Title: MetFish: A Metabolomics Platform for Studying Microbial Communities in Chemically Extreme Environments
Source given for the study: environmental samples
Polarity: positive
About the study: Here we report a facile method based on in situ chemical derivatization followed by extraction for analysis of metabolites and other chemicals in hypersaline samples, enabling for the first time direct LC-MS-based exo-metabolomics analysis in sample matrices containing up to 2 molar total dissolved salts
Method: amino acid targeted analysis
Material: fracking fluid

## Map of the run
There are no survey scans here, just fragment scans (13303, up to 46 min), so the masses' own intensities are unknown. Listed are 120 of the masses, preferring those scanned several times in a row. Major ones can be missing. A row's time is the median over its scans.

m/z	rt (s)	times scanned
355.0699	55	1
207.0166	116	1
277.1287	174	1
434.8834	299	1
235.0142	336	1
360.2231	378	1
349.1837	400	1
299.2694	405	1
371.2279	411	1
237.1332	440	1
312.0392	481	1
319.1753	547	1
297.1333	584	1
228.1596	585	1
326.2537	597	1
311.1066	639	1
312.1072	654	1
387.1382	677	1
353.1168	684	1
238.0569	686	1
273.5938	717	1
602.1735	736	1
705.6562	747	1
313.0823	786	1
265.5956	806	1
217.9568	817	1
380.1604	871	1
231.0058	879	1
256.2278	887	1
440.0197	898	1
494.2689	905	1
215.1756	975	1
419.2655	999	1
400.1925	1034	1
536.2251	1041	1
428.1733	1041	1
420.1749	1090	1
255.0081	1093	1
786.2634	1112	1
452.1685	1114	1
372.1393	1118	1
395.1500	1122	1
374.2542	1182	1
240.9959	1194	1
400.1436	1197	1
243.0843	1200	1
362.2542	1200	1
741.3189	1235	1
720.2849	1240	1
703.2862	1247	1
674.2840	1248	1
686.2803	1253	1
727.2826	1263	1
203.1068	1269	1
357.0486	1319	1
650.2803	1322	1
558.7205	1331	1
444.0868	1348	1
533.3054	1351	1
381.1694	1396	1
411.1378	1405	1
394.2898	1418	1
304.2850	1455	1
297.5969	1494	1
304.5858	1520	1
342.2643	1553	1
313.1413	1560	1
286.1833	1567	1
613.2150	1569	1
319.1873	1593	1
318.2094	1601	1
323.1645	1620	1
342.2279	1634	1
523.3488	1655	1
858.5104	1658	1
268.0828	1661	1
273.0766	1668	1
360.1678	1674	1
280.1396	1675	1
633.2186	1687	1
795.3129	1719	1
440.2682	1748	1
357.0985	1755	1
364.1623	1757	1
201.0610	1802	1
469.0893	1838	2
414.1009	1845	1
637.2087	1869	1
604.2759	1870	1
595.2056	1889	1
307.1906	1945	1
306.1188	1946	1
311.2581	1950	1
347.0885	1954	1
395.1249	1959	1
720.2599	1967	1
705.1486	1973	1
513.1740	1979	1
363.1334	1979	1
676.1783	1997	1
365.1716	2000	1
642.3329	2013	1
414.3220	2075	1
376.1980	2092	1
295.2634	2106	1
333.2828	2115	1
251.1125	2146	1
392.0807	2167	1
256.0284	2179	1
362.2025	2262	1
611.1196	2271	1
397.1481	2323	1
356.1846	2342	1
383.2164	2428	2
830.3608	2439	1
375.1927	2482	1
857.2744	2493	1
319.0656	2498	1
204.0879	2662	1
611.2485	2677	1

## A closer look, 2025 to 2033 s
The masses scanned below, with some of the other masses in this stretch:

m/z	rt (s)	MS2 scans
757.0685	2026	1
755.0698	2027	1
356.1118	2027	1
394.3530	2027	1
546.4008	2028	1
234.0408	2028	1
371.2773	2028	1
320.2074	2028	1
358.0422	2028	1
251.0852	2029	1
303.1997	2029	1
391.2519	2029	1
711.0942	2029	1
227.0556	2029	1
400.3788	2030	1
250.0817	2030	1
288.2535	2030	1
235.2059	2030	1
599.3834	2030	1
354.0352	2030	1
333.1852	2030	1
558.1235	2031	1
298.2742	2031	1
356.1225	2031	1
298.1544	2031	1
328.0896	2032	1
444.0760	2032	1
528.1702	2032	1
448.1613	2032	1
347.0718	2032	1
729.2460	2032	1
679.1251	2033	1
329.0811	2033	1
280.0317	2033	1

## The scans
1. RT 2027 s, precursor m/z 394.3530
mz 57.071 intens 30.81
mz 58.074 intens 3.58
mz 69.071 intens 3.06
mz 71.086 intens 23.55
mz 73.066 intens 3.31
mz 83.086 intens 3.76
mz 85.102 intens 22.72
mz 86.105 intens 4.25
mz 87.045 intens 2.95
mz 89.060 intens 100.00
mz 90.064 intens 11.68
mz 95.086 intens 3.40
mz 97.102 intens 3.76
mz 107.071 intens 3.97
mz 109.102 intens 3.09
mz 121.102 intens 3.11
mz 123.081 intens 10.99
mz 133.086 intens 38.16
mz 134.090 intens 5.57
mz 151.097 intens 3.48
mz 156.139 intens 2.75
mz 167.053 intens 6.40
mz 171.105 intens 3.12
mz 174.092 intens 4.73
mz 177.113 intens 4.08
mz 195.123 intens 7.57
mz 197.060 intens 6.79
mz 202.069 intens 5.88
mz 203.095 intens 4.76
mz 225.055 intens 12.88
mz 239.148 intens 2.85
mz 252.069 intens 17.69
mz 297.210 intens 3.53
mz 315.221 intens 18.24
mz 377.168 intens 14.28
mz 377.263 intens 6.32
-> C21H48NO5+; most likely C21H44O5 as [M+NH4]+. No structure assigned. Likely class: Organooxygen compounds.
Peak formulas, by exact mass:
195.123 = C8H19O5+
123.081 = C8H11O+
85.102 = C6H13+
71.086 = C5H11+
57.071 = C4H9+
Candidates for C21H44O5 [M+NH4]+, with the chance of each:
2-[2-[2-(2-tridecoxyethoxy)ethoxy]ethoxy]ethanol, CCCCCCCCCCCCCOCCOCCOCCOCCO (38%)
2-[2-[2-[2-(11-methyldodecoxy)ethoxy]ethoxy]ethoxy]ethanol, CC(C)CCCCCCCCCCOCCOCCOCCOCCO (4%)
1-[2-[2-[2-(2-hexoxyethoxy)ethoxy]ethoxy]ethoxy]heptane, CCCCCCCOCCOCCOCCOCCOCCCCCC (4%)
1-[2-[2-[2-(2-pentoxyethoxy)ethoxy]ethoxy]ethoxy]octane, CCCCCCCCOCCOCCOCCOCCOCCCCC (4%)
not listed (50%)

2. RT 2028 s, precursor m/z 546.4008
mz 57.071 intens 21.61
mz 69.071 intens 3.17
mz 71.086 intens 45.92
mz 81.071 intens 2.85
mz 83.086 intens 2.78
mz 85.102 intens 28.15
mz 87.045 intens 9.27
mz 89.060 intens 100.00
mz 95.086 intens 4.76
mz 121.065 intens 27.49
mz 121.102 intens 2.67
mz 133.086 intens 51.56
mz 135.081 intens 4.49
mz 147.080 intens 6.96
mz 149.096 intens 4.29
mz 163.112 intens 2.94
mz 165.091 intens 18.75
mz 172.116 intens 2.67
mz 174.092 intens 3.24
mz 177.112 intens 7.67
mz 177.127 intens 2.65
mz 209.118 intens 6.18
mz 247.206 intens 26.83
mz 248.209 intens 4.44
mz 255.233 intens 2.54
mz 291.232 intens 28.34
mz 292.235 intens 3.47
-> [M+NH4]+ of C29H52O8; a weak lead is CCCCCCCCCc1ccc(OCCOCCOCCOCCOCCOCCOCCO)cc1 or something close to it. Likely class: Phenol ethers.
Peak formulas, by exact mass:
291.232 = C19H31O2+
247.206 = C17H27O+
209.118 = C12H17O3+
165.091 = C10H13O2+
149.096 = C10H13O+
147.080 = C10H11O+
135.081 = C9H11O+
121.065 = C8H9O+
95.086 = C7H11+
87.045 = C4H7O2+
85.102 = C6H13+
71.086 = C5H11+
57.071 = C4H9+
Candidates for C29H52O8 [M+NH4]+, with the chance of each:
CCCCCCCCCc1ccc(OCCOCCOCCOCCOCCOCCOCCO)cc1 (31%)
CCCCCCC(C)(C)c1ccc(OCCOCCOCCOCCOCCOCCOCCO)cc1 (6%)
CCC(C)CCC(CC)c1ccc(OCCOCCOCCOCCOCCOCCOCCO)cc1 (5%)
CC(C)CCCCCCc1ccc(OCCOCCOCCOCCOCCOCCOCCO)cc1 (3%)
not listed (55%)

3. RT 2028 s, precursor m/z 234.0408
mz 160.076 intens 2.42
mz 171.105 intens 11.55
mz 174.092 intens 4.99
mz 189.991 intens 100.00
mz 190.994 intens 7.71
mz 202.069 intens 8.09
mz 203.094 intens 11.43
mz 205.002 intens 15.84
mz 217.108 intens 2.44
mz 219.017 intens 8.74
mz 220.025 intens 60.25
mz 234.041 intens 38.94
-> Formula candidates: C12H12NS2+ 0.88; C11H8NO5+ 0.12. The first would be C12H11NS2 as [M+H]+. Under C12H12NS2+: peaks explained: 220.025 C11H10NS2+, 202.069 C12H12NS+.

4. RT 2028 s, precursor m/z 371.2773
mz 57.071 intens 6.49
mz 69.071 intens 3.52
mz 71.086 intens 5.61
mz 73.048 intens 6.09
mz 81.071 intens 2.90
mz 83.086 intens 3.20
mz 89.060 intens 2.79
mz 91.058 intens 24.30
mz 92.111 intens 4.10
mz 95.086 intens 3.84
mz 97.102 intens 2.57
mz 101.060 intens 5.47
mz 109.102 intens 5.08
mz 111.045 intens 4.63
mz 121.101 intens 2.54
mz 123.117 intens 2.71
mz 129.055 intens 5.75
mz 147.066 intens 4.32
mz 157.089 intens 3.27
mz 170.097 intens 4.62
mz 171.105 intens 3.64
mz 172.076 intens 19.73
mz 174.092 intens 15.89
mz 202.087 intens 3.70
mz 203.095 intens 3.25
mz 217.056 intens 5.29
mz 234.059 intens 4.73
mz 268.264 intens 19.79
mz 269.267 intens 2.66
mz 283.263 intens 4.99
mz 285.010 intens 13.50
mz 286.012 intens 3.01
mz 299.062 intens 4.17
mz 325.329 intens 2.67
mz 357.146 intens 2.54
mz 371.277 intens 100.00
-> By mass alone: 123.117 C9H15+, 121.101 C9H13+, 111.045 C6H7O2+, 109.102 C8H13+, 101.060 C5H9O2+, 97.102 C7H13+, 95.086 C7H11+, 89.060 C4H9O2+, 83.086 C6H11+, 81.071 C6H9+, 71.086 C5H11+, 69.071 C5H9+, 57.071 C4H9+.

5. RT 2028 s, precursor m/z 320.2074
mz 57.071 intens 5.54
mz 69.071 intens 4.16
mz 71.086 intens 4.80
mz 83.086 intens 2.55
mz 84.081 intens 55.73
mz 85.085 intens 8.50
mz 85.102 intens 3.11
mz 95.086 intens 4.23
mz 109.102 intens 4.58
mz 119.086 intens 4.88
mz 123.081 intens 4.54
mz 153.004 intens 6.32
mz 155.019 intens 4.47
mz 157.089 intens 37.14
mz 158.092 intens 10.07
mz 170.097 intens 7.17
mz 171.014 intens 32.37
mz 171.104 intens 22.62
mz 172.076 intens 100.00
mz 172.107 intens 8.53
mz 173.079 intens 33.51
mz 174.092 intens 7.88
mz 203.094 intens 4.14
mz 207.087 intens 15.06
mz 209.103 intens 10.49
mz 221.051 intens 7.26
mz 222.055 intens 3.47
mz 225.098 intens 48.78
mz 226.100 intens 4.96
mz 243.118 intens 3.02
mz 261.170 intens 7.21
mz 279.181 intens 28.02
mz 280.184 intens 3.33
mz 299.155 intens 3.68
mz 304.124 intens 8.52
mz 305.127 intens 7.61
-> Ion formula probably C15H30NO6+. The call may need more than this one scan.
Peak formulas, by exact mass:
279.181 = C13H27O6+
261.170 = C13H25O5+
209.103 = C8H17O6+
207.087 = C8H15O6+
172.076 = C11H10NO+
157.089 = C11H11N+•
123.081 = C8H11O+
119.086 = C9H11+
109.102 = C8H13+
95.086 = C7H11+
71.086 = C5H11+
69.071 = C5H9+
57.071 = C4H9+

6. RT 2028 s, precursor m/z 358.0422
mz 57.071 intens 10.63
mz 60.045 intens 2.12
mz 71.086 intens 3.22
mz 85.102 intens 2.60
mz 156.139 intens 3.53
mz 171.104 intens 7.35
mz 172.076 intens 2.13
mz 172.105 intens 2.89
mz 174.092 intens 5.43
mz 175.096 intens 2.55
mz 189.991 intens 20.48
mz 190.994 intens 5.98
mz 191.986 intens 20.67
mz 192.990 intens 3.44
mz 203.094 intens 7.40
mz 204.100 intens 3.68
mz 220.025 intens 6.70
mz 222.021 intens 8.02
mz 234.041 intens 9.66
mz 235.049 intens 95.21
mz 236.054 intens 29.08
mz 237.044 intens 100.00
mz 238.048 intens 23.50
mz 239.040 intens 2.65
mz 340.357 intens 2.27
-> By mass alone: 57.071 C4H9+. Formula candidates: C14H16NO6S2+ 0.40.

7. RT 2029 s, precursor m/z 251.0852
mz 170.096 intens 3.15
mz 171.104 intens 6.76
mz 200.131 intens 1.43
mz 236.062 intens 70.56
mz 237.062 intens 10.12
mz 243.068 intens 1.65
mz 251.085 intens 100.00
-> Dansylamide, CN(C)c1cccc2c(S(N)(=O)=O)cccc12 or a close isomer (C12H14N2O2S, [M+H]+). Likely class: Naphthalenes.
Peak formulas, by exact mass:
251.085 = C12H15N2O2S+ (precursor)
236.062 = C11H12N2O2S+•
Candidates for C12H14N2O2S [M+H]+, with the chance of each:
Dansylamide, CN(C)c1cccc2c(S(N)(=O)=O)cccc12 (48%)
not listed (52%)

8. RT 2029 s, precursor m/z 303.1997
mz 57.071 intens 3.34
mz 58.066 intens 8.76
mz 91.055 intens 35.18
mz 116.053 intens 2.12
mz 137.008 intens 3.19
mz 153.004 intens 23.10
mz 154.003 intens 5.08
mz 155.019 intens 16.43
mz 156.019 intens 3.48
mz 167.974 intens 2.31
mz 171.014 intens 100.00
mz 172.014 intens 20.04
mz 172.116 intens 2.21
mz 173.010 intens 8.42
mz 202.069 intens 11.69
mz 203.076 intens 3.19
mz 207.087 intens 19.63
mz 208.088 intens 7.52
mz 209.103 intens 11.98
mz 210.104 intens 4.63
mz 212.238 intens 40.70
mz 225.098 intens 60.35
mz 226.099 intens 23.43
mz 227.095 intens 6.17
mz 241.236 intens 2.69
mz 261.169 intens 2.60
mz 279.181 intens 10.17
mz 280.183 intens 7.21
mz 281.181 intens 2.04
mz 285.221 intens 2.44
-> By mass alone: 91.055 C7H7+, 58.066 C3H8N+. Commonly read as 91.055 (benzyl or tropylium), though other structures fit.

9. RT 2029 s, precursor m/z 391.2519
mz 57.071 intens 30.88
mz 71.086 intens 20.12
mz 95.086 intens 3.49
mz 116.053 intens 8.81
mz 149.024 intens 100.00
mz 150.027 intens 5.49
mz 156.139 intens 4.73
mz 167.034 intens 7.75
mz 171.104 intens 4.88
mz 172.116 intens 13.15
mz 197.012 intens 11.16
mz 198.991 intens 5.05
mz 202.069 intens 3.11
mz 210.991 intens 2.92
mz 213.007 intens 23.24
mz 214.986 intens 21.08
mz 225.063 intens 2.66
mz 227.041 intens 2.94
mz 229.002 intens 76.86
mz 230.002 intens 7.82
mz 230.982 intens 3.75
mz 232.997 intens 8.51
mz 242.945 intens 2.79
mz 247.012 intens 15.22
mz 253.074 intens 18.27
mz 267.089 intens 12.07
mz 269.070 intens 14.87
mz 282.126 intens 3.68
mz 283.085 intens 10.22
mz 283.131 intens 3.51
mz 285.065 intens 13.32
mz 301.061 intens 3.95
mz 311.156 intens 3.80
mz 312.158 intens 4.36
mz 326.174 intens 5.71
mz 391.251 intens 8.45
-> By mass alone: 71.086 C5H11+, 57.071 C4H9+.

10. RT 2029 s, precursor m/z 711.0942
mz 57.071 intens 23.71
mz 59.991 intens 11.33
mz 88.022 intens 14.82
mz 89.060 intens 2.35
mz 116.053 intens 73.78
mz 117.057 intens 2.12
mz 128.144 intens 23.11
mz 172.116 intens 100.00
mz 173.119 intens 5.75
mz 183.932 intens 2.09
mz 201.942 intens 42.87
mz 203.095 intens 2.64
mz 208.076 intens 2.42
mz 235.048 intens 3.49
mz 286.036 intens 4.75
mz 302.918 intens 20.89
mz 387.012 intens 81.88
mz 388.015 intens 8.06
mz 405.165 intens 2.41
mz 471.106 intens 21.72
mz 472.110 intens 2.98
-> By mass alone: 128.144 C8H18N+, 57.071 C4H9+.

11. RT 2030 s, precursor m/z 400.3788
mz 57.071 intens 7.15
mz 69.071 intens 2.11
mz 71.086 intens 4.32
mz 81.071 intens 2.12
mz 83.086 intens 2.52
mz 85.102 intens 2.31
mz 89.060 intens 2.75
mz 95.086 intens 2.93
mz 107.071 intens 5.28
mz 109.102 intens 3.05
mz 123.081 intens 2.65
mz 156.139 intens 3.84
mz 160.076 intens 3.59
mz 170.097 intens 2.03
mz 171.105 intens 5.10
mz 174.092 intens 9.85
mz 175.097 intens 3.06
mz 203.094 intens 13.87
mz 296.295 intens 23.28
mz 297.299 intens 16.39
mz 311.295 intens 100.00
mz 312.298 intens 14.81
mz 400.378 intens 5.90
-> The ion is C24H50NO3+.
Peak formulas, by exact mass:
400.378 = C24H50NO3+ (precursor)
311.295 = C20H39O2+
296.295 = C19H38NO+
107.071 = C4H11O3+
71.086 = C5H11+
57.071 = C4H9+
Candidates for C24H50NO3 [M]+, with the chance of each:
2-hydroxyethyl-dimethyl-(2-octadecanoyloxyethyl)azanium, CCCCCCCCCCCCCCCCCC(=O)OCC[N+](C)(C)CCO (26%)
not listed (74%)

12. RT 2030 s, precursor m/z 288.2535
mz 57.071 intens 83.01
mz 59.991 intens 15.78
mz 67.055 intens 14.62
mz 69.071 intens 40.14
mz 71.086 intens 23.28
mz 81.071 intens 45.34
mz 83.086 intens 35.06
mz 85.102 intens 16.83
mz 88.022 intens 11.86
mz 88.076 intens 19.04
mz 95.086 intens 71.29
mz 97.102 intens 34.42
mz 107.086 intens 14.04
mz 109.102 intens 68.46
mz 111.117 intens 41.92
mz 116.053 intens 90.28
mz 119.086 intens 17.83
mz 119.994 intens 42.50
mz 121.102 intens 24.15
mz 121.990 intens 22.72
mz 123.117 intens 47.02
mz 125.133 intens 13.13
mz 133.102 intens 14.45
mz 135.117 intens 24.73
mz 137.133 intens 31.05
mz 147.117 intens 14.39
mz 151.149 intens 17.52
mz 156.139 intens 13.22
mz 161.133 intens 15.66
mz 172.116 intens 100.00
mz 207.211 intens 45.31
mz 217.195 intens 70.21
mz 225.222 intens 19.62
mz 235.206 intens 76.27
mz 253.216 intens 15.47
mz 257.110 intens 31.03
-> C16H34NO3+; most likely C16H30O3 as [M+NH4]+. No structure assigned.
Peak formulas, by exact mass:
253.216 = C16H29O2+
235.206 = C16H27O+
225.222 = C15H29O+
217.195 = C16H25+
207.211 = C15H27+
156.139 = C9H18NO+
151.149 = C11H19+
147.117 = C11H15+
137.133 = C10H17+
135.117 = C10H15+
133.102 = C10H13+
125.133 = C9H17+
123.117 = C9H15+
121.102 = C9H13+
119.086 = C9H11+
111.117 = C8H15+
109.102 = C8H13+
107.086 = C8H11+
97.102 = C7H13+
95.086 = C7H11+
85.102 = C6H13+
83.086 = C6H11+
81.071 = C6H9+
71.086 = C5H11+
69.071 = C5H9+
67.055 = C5H7+
57.071 = C4H9+

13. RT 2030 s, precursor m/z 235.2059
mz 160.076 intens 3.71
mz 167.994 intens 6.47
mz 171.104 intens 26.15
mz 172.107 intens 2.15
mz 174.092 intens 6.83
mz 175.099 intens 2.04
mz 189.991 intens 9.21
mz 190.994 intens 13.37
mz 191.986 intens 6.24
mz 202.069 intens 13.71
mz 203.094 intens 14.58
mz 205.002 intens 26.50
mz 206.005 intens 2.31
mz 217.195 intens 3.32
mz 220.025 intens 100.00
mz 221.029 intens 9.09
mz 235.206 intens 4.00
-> Ion formula probably C16H27O+. Possibly formed in the source.

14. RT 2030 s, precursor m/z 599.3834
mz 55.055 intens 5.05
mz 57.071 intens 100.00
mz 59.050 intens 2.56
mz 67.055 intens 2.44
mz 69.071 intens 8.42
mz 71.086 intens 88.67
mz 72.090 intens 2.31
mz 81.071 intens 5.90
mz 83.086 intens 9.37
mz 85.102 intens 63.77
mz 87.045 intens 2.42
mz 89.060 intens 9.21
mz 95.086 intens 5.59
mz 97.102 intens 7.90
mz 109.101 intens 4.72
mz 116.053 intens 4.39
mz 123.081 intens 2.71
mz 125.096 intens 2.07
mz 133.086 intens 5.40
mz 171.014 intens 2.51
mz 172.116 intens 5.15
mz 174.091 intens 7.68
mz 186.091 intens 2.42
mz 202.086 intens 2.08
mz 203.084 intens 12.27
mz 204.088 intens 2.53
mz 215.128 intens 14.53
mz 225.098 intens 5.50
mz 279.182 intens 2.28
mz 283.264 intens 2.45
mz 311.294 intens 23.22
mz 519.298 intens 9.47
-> By mass alone: 133.086 C6H13O3+, 97.102 C7H13+, 95.086 C7H11+, 89.060 C4H9O2+, 85.102 C6H13+, 83.086 C6H11+, 81.071 C6H9+, 71.086 C5H11+, 69.071 C5H9+, 57.071 C4H9+, 55.055 C4H7+.

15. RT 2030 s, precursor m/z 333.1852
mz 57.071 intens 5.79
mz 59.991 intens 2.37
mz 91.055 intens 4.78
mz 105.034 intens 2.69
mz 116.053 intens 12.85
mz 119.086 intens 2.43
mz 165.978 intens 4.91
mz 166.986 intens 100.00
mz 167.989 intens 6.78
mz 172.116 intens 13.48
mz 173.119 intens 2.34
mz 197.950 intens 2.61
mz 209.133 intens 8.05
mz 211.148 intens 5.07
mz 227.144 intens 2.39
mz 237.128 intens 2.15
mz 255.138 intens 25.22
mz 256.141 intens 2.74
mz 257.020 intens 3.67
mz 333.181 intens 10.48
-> Neutral losses: C6H6 to 255.138. By mass alone: 57.071 C4H9+.

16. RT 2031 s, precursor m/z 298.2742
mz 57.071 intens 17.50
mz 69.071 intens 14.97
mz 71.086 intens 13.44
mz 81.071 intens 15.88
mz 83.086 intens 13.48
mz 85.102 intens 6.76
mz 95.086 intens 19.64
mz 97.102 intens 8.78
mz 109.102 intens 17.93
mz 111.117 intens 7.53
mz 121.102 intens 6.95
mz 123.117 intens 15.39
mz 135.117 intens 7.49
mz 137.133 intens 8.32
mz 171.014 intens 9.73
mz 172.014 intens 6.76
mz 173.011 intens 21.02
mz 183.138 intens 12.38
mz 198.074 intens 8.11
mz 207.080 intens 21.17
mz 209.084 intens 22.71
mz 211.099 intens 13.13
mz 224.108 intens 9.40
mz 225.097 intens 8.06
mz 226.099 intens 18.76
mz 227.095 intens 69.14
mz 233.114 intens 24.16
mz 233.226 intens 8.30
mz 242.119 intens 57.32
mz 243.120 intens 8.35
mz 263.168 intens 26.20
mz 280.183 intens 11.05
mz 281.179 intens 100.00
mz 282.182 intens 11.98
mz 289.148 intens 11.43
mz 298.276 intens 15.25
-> C18H36NO2+; most likely C18H32O2 as [M+NH4]+. No structure assigned. Some main peaks are unassigned, so the spectrum may be mixed.

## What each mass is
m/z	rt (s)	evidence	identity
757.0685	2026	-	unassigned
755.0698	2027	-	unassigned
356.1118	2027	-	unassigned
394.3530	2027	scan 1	probably C21H44O5 [M+NH4]+
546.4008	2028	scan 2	tentatively CCCCCCCCCc1ccc(OCCOCCOCCOCCOCCOCCOCCO)cc1 or an isomer, C29H52O8 [M+NH4]+, usually a lab contaminant
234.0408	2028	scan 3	unassigned
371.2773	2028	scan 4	unassigned
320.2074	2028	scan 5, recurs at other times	tentatively C15H30NO6+ (perhaps background, or a peak's tail)
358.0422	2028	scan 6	unassigned
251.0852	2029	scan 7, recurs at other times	Dansylamide or an isomer, C12H14N2O2S [M+H]+ (perhaps background, or a peak's tail)
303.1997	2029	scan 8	unassigned
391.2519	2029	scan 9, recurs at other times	unassigned (perhaps background, or a peak's tail)
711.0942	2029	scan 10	unassigned
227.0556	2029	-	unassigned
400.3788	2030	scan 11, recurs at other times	C24H50NO3+ (perhaps background, or a peak's tail)
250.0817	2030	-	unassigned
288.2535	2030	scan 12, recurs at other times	probably C16H30O3 [M+NH4]+ (perhaps background, or a peak's tail)
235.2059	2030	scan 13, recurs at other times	tentatively C16H27O+ (perhaps background, or a peak's tail)
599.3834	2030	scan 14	unassigned
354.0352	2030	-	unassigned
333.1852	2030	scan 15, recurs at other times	unassigned (perhaps background, or a peak's tail)
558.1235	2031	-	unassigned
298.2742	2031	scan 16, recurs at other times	probably C18H32O2 [M+NH4]+ (the spectrum may be mixed) (perhaps background, or a peak's tail)
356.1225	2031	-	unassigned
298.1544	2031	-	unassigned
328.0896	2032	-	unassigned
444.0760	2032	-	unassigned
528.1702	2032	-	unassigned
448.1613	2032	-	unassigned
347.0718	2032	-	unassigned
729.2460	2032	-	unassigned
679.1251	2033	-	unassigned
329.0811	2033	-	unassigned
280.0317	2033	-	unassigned